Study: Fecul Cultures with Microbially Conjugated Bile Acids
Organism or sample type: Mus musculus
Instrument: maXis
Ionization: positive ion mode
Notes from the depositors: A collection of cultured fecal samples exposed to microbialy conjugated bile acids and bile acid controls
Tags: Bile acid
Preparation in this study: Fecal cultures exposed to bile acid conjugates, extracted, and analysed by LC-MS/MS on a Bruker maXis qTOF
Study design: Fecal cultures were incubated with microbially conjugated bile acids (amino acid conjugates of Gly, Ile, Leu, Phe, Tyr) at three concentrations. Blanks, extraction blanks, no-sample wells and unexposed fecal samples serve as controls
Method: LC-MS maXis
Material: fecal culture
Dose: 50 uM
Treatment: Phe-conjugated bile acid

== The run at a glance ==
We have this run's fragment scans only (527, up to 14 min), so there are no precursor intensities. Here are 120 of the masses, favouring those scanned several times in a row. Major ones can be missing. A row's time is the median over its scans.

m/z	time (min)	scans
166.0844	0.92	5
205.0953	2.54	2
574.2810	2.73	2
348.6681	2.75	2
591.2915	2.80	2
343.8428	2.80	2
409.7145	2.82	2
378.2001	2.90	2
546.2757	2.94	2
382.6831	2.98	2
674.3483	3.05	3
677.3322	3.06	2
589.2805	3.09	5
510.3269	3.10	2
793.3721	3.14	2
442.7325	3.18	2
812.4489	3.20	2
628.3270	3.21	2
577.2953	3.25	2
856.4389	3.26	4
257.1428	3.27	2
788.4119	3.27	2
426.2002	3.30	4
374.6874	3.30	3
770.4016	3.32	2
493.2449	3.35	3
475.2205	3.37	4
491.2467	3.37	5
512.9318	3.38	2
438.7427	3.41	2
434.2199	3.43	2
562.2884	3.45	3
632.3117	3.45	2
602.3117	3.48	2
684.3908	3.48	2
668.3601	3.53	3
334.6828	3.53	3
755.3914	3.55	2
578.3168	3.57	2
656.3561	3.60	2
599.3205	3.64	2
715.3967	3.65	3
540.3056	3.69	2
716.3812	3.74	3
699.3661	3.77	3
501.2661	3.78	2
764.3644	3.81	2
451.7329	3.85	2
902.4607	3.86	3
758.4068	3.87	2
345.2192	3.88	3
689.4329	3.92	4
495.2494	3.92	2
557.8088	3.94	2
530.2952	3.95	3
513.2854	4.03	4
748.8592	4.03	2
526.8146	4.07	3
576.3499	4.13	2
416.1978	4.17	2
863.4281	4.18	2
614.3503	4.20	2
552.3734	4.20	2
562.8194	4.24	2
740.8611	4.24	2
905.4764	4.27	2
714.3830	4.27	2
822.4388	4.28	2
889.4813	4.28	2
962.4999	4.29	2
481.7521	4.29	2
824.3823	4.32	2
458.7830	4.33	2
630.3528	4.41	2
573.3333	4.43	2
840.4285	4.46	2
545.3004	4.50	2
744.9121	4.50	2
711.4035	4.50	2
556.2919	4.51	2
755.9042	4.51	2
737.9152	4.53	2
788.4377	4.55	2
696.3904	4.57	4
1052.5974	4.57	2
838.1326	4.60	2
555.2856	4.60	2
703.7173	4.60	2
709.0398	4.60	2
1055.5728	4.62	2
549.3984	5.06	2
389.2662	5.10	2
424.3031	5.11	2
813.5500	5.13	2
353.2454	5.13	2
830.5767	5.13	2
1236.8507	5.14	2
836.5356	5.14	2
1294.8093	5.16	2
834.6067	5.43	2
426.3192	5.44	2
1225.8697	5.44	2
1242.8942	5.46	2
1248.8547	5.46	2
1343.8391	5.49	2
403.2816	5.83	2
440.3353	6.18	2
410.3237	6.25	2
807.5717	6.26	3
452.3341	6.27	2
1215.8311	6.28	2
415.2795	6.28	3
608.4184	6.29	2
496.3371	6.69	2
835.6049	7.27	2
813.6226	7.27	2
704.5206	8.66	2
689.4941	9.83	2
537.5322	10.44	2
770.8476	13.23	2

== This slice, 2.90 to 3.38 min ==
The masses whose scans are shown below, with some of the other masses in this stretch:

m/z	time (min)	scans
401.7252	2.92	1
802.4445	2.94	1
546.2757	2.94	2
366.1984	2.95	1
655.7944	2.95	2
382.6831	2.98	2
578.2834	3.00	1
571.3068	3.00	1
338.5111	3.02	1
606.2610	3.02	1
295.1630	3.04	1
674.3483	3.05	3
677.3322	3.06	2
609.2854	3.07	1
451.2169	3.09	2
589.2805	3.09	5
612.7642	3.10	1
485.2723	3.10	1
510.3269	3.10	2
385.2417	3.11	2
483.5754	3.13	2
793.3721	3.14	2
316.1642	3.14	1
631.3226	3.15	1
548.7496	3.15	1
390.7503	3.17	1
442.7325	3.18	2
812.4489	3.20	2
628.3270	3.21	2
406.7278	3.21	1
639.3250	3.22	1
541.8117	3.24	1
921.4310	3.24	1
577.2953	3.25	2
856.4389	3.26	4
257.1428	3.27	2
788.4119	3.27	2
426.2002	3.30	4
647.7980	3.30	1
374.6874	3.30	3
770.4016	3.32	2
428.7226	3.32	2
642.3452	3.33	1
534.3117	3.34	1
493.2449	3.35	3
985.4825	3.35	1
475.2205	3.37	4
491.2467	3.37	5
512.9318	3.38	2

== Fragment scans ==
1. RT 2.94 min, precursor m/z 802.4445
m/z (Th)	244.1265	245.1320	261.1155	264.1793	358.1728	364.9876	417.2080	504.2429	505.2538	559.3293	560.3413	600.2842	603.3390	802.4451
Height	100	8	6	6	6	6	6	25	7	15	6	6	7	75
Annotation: Tentative composition C38H60N9O10+. This scan alone may not settle the call. (p = 0.76).
Candidates for C38H59N9O10 [M+H]+, with the chance of each:
- CC(NC(=O)C(N)CCCCN)C(=O)NC(C(=O)N1CCCC1C(=O)NC(Cc1ccc(O)cc1)C(=O)N1CCCC1C(=O)NC(CCC(N)=O)C(=O)O)C(C)C (25%)
- not listed (75%)

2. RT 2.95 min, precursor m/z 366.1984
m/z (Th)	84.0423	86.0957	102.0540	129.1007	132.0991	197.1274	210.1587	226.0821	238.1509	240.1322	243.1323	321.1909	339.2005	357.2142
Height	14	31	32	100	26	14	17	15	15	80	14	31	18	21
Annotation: Tentative composition C18H28N3O5+. This spectrum alone may not be enough to confirm it. (p = 0.56)

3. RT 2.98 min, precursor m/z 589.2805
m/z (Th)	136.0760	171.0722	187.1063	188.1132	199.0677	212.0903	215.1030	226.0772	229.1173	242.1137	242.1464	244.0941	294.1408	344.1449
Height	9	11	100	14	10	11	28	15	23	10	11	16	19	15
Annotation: Ion C24H41N6O11+, likely [M+H]+ of C24H40N6O11; structure open. This scan alone may not settle the call. (p = 0.91).
Candidates for C24H40N6O11 [M+H]+, with the chance of each:
- CC(C)CC(NC(=O)C(CC(N)=O)NC(=O)C(CCC(=O)O)NC(=O)C(NC(=O)C(N)CC(=O)O)C(C)C)C(=O)O (in silico) (7%)
- CCC(C)C(NC(=O)C(CC(N)=O)NC(=O)C(CCC(=O)O)NC(=O)C(NC(=O)C(N)CC(=O)O)C(C)C)C(=O)O (in silico) (4%)
- not listed (89%)

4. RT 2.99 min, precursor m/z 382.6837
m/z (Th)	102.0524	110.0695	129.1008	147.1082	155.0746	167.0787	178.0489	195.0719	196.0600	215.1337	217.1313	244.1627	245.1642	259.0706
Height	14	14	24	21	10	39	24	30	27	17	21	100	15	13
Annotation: Unassigned.

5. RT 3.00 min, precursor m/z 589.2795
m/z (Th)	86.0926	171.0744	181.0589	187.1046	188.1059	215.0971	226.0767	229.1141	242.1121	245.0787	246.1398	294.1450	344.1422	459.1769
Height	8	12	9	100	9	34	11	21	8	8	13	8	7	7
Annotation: Ion C24H41N6O11+, likely [M+H]+ of C24H40N6O11; structure open. This scan alone may not settle the call. (p = 0.91).
Candidates for C24H40N6O11 [M+H]+, with the chance of each:
- CC(C)CC(NC(=O)C(CC(N)=O)NC(=O)C(CCC(=O)O)NC(=O)C(NC(=O)C(N)CC(=O)O)C(C)C)C(=O)O (in silico) (7%)
- CCC(C)C(NC(=O)C(CC(N)=O)NC(=O)C(CCC(=O)O)NC(=O)C(NC(=O)C(N)CC(=O)O)C(C)C)C(=O)O (in silico) (4%)
- not listed (89%)

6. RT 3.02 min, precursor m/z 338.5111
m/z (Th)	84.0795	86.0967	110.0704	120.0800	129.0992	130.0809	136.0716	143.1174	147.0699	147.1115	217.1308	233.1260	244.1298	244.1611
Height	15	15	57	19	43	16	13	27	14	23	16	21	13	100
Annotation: Fragments with one fitting formula: 120.0800 C8H10N+, 86.0967 C5H12N+, 84.0795 C5H10N+.

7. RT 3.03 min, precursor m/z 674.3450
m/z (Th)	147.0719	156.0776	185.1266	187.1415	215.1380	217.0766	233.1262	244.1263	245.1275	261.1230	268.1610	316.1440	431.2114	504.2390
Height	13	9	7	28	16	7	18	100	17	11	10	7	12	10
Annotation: Ion C32H48N7O9+, likely [M+H]+ of C32H47N7O9; structure open. This scan alone may not settle the call. (p = 0.85).
Candidates for C32H47N7O9 [M+H]+, with the chance of each:
- CC(N)C(=O)NC(C(=O)N1CCCC1C(=O)NC(Cc1ccc(O)cc1)C(=O)N1CCCC1C(=O)NC(CCC(N)=O)C(=O)O)C(C)C (29%)
- not listed (71%)

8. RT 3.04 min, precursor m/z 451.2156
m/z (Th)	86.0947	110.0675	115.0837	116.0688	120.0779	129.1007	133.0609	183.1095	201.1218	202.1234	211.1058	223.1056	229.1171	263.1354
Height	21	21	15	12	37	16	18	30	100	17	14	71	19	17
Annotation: Ion C21H31N4O7+, likely [M+H]+ of C21H30N4O7; structure open. (p = 0.84). Likely class: Polypeptides.
Candidates for C21H30N4O7 [M+H]+, with the chance of each:
- CCC(C)C(NC(=O)C(N)CC(=O)O)C(=O)NC(Cc1ccccc1)C(=O)NCC(=O)O (in silico) (10%)
- CC(C)CC(NC(=O)C(N)CC(=O)O)C(=O)NC(Cc1ccccc1)C(=O)NCC(=O)O (in silico) (5%)
- CC(C)C(NC(=O)C(N)CCC(=O)O)C(=O)NC(Cc1ccccc1)C(=O)NCC(=O)O (in silico) (3%)
- not listed (82%)

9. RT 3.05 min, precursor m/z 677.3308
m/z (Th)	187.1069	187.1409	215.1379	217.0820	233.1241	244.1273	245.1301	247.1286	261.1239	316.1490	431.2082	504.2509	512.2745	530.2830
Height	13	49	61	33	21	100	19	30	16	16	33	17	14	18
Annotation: Ion C28H49N6O13+, likely [M+H]+ of C28H48N6O13; structure open. (p = 0.89) Likely class: Carboxylic acids and derivatives.

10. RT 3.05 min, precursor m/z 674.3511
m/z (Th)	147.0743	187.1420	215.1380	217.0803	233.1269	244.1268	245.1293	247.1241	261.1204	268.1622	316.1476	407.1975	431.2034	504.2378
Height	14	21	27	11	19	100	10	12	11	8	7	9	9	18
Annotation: Ion C32H48N7O9+, likely [M+H]+ of C32H47N7O9; structure open. (p = 0.76).
Candidates for C32H47N7O9 [M+H]+, with the chance of each:
- CC(N)C(=O)NC(C(=O)N1CCCC1C(=O)NC(Cc1ccc(O)cc1)C(=O)N1CCCC1C(=O)NC(CCC(N)=O)C(=O)O)C(C)C (14%)
- not listed (86%)

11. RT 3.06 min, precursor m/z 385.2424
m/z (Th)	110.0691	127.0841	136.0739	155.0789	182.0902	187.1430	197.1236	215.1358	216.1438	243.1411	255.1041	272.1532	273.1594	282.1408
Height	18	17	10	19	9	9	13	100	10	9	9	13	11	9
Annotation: Tentative composition C18H33N4O5+. (p = 0.54)

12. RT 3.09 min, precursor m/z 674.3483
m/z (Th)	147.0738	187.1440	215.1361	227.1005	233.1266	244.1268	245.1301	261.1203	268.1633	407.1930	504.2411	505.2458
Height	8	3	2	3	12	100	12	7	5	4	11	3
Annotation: [M+H]+ of C32H47N7O9; a weak lead is CC(N)C(=O)NC(C(=O)N1CCCC1C(=O)NC(Cc1ccc(O)cc1)C(=O)N1CCCC1C(=O)NC(CCC(N)=O)C(=O)O)C(C)C or something close to it. (p = 0.50)

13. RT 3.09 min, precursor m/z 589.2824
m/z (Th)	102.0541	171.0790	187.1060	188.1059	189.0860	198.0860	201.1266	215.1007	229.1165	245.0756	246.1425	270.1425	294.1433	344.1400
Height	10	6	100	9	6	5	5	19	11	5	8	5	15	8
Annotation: Ion C24H41N6O11+, likely [M+H]+ of C24H40N6O11; structure open. This scan alone may not settle the call. (p = 0.91).
Candidates for C24H40N6O11 [M+H]+, with the chance of each:
- CC(C)CC(NC(=O)C(CC(N)=O)NC(=O)C(CCC(=O)O)NC(=O)C(NC(=O)C(N)CC(=O)O)C(C)C)C(=O)O (in silico) (7%)
- CCC(C)C(NC(=O)C(CC(N)=O)NC(=O)C(CCC(=O)O)NC(=O)C(NC(=O)C(N)CC(=O)O)C(C)C)C(=O)O (in silico) (4%)
- not listed (89%)

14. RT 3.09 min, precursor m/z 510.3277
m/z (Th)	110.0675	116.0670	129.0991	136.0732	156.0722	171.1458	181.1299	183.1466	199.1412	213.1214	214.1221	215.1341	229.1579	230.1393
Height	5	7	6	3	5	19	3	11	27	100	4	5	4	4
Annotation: Likely CC(C)C(N)C(=O)NC(C(=O)NC(C(=O)N1CCCC1C(=O)N1CCCC1C(=O)O)C(C)C)C(C)C or a close isomer (C25H43N5O6, [M+H]+). (p = 0.74) Likely class: Polypeptides.

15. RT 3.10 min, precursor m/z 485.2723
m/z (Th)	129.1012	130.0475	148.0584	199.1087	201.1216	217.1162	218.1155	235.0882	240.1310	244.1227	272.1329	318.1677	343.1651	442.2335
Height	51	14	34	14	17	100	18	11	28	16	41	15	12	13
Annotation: Not annotated.

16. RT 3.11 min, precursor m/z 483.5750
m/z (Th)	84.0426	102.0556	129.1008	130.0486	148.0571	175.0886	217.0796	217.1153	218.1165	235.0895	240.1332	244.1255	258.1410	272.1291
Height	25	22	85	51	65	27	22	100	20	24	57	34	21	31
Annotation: Fragments with one fitting formula: 102.0556 C4H8NO2+.

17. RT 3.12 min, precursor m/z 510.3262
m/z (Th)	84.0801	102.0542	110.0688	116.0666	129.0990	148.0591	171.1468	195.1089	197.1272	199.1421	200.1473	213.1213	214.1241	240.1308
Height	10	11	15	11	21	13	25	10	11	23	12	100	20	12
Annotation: Likely CC(C)C(N)C(=O)NC(C(=O)NC(C(=O)N1CCCC1C(=O)N1CCCC1C(=O)O)C(C)C)C(C)C or a close isomer (C25H43N5O6, [M+H]+). This scan alone may not settle the call. (p = 0.73)

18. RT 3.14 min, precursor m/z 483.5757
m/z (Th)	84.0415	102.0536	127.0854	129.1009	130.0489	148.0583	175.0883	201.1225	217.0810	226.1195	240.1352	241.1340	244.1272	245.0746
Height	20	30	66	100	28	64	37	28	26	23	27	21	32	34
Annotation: Fragments with one fitting formula: 130.0489 C5H8NO3+, 102.0536 C4H8NO2+.

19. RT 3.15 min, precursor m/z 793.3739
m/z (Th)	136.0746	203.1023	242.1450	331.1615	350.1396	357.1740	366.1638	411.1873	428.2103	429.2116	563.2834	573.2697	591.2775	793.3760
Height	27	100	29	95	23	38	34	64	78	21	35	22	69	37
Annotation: Tentative composition C35H53N8O13+. (p = 0.69)

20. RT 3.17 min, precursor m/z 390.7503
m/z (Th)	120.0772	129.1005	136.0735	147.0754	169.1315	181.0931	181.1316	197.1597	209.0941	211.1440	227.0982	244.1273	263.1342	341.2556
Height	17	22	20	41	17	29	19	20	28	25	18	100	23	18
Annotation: Unknown.

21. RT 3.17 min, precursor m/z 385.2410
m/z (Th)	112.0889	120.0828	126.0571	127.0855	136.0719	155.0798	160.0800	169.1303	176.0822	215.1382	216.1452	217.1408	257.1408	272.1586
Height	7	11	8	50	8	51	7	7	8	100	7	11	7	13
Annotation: Ion C18H33N4O5+, likely [M+H]+ of C18H32N4O5; structure open. This scan alone may not settle the call. (p = 0.71)

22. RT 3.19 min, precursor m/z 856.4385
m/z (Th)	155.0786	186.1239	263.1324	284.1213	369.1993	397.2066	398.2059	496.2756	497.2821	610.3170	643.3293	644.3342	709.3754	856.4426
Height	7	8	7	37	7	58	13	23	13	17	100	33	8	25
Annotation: Ion C37H62N9O14+, likely [M+H]+ of C37H61N9O14; structure open. (p = 0.79). Likely class: Carboxylic acids and derivatives.
Candidates for C37H61N9O14 [M+H]+, with the chance of each:
- CCC(C)C(NC(=O)C(CCC(=O)O)NC(=O)CNC(=O)C1CCCN1C(=O)C(NC(=O)C(N)CC(N)=O)C(C)C)C(=O)NC(C(=O)NC(CCC(=O)O)C(=O)O)C(C)C (in silico) (7%)
- CC(C)CC(NC(=O)C(CCC(=O)O)NC(=O)CNC(=O)C1CCCN1C(=O)C(NC(=O)C(N)CC(N)=O)C(C)C)C(=O)NC(C(=O)NC(CCC(=O)O)C(=O)O)C(C)C (in silico) (4%)
- not listed (89%)

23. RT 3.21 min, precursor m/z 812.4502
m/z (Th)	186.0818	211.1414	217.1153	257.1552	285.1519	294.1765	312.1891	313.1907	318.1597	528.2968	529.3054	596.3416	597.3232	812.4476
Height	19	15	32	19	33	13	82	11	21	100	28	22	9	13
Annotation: Ion C36H62N9O12+, likely [M+H]+ of C36H61N9O12; structure open. (p = 0.78)

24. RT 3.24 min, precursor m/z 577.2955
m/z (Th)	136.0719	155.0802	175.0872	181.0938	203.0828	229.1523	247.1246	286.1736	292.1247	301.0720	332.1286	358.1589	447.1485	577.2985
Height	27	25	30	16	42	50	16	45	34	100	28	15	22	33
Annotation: Ion C27H41N6O8+, likely [M+H]+ of C27H40N6O8; structure open. (p = 0.88). Likely class: Polypeptides.
Candidates for C27H40N6O8 [M+H]+, with the chance of each:
- CC(C)CC(NC(=O)C1CCCN1C(=O)CNC(=O)C(CCC(N)=O)NC(=O)C(N)Cc1ccc(O)cc1)C(=O)O (in silico) (8%)
- CCC(C)C(NC(=O)C1CCCN1C(=O)CNC(=O)C(CCC(N)=O)NC(=O)C(N)Cc1ccc(O)cc1)C(=O)O (in silico) (3%)
- not listed (89%)

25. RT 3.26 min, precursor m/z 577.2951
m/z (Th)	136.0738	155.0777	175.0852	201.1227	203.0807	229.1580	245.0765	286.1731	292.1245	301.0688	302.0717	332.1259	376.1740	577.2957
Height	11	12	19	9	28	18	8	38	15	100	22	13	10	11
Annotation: Ion C27H41N6O8+, likely [M+H]+ of C27H40N6O8; structure open. (p = 0.87). Likely class: Polypeptides.
Candidates for C27H40N6O8 [M+H]+, with the chance of each:
- CC(C)CC(NC(=O)C1CCCN1C(=O)CNC(=O)C(CCC(N)=O)NC(=O)C(N)Cc1ccc(O)cc1)C(=O)O (in silico) (8%)
- CCC(C)C(NC(=O)C1CCCN1C(=O)CNC(=O)C(CCC(N)=O)NC(=O)C(N)Cc1ccc(O)cc1)C(=O)O (in silico) (3%)
- not listed (89%)

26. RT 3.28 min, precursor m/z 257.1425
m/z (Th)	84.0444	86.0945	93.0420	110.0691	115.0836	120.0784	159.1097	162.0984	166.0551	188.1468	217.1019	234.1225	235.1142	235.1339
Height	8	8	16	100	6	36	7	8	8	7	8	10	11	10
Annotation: Fragments with one fitting formula: 86.0945 C5H12N+, 84.0444 C4H6NO+.

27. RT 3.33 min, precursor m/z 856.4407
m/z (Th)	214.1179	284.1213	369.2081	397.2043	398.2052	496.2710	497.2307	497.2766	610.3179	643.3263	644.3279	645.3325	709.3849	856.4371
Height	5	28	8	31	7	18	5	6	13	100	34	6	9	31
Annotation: Ion C37H62N9O14+, likely [M+H]+ of C37H61N9O14; structure open. (p = 0.84). Likely class: Carboxylic acids and derivatives.
Candidates for C37H61N9O14 [M+H]+, with the chance of each:
- CCC(C)C(NC(=O)C(CCC(=O)O)NC(=O)CNC(=O)C1CCCN1C(=O)C(NC(=O)C(N)CC(N)=O)C(C)C)C(=O)NC(C(=O)NC(CCC(=O)O)C(=O)O)C(C)C (in silico) (7%)
- CC(C)CC(NC(=O)C(CCC(=O)O)NC(=O)CNC(=O)C1CCCN1C(=O)C(NC(=O)C(N)CC(N)=O)C(C)C)C(=O)NC(C(=O)NC(CCC(=O)O)C(=O)O)C(C)C (in silico) (4%)
- not listed (89%)

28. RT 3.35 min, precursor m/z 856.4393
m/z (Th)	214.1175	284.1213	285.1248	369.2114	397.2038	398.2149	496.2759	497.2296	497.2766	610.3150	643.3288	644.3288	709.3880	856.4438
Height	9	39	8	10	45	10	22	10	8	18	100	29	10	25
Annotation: Ion C37H62N9O14+, likely [M+H]+ of C37H61N9O14; structure open. (p = 0.84). Likely class: Carboxylic acids and derivatives.
Candidates for C37H61N9O14 [M+H]+, with the chance of each:
- CCC(C)C(NC(=O)C(CCC(=O)O)NC(=O)CNC(=O)C1CCCN1C(=O)C(NC(=O)C(N)CC(N)=O)C(C)C)C(=O)NC(C(=O)NC(CCC(=O)O)C(=O)O)C(C)C (in silico) (7%)
- CC(C)CC(NC(=O)C(CCC(=O)O)NC(=O)CNC(=O)C1CCCN1C(=O)C(NC(=O)C(N)CC(N)=O)C(C)C)C(=O)NC(C(=O)NC(CCC(=O)O)C(=O)O)C(C)C (in silico) (4%)
- not listed (89%)

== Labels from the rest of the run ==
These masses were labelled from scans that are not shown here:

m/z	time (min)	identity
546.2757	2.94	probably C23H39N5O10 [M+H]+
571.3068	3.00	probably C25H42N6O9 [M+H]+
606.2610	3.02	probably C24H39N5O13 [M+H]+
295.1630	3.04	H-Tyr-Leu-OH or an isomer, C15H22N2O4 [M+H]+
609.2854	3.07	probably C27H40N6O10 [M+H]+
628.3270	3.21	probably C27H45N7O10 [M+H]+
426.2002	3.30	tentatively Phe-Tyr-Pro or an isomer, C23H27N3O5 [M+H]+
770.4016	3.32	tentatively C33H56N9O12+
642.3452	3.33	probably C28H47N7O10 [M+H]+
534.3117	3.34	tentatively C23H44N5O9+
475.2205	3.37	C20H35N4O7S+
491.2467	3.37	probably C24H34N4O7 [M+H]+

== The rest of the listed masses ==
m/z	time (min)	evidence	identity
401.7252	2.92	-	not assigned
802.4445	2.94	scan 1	tentatively C38H60N9O10+
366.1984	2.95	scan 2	tentatively C18H28N3O5+
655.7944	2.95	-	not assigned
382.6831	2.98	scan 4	not assigned
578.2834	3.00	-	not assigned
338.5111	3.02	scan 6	not assigned
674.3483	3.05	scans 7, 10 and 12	tentatively CC(N)C(=O)NC(C(=O)N1CCCC1C(=O)NC(Cc1ccc(O)cc1)C(=O)N1CCCC1C(=O)NC(CCC(N)=O)C(=O)O)C(C)C or an isomer, C32H47N7O9 [M+H]+
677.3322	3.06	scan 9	probably C28H48N6O13 [M+H]+
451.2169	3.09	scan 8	probably C21H30N4O7 [M+H]+
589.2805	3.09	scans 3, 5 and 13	probably C24H40N6O11 [M+H]+
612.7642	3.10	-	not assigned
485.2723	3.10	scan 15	not assigned
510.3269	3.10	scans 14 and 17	likely CC(C)C(N)C(=O)NC(C(=O)NC(C(=O)N1CCCC1C(=O)N1CCCC1C(=O)O)C(C)C)C(C)C or an isomer, C25H43N5O6 [M+H]+
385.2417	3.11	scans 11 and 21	probably C18H32N4O5 [M+H]+
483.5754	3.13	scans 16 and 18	not assigned
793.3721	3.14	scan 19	tentatively C35H53N8O13+
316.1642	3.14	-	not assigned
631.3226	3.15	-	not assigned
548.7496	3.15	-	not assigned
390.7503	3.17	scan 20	not assigned
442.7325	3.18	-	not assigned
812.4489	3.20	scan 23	probably C36H61N9O12 [M+H]+
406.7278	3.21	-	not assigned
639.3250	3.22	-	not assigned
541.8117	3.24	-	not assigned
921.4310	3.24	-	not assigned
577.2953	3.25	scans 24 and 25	probably C27H40N6O8 [M+H]+
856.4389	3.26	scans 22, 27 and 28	probably C37H61N9O14 [M+H]+
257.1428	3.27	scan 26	not assigned
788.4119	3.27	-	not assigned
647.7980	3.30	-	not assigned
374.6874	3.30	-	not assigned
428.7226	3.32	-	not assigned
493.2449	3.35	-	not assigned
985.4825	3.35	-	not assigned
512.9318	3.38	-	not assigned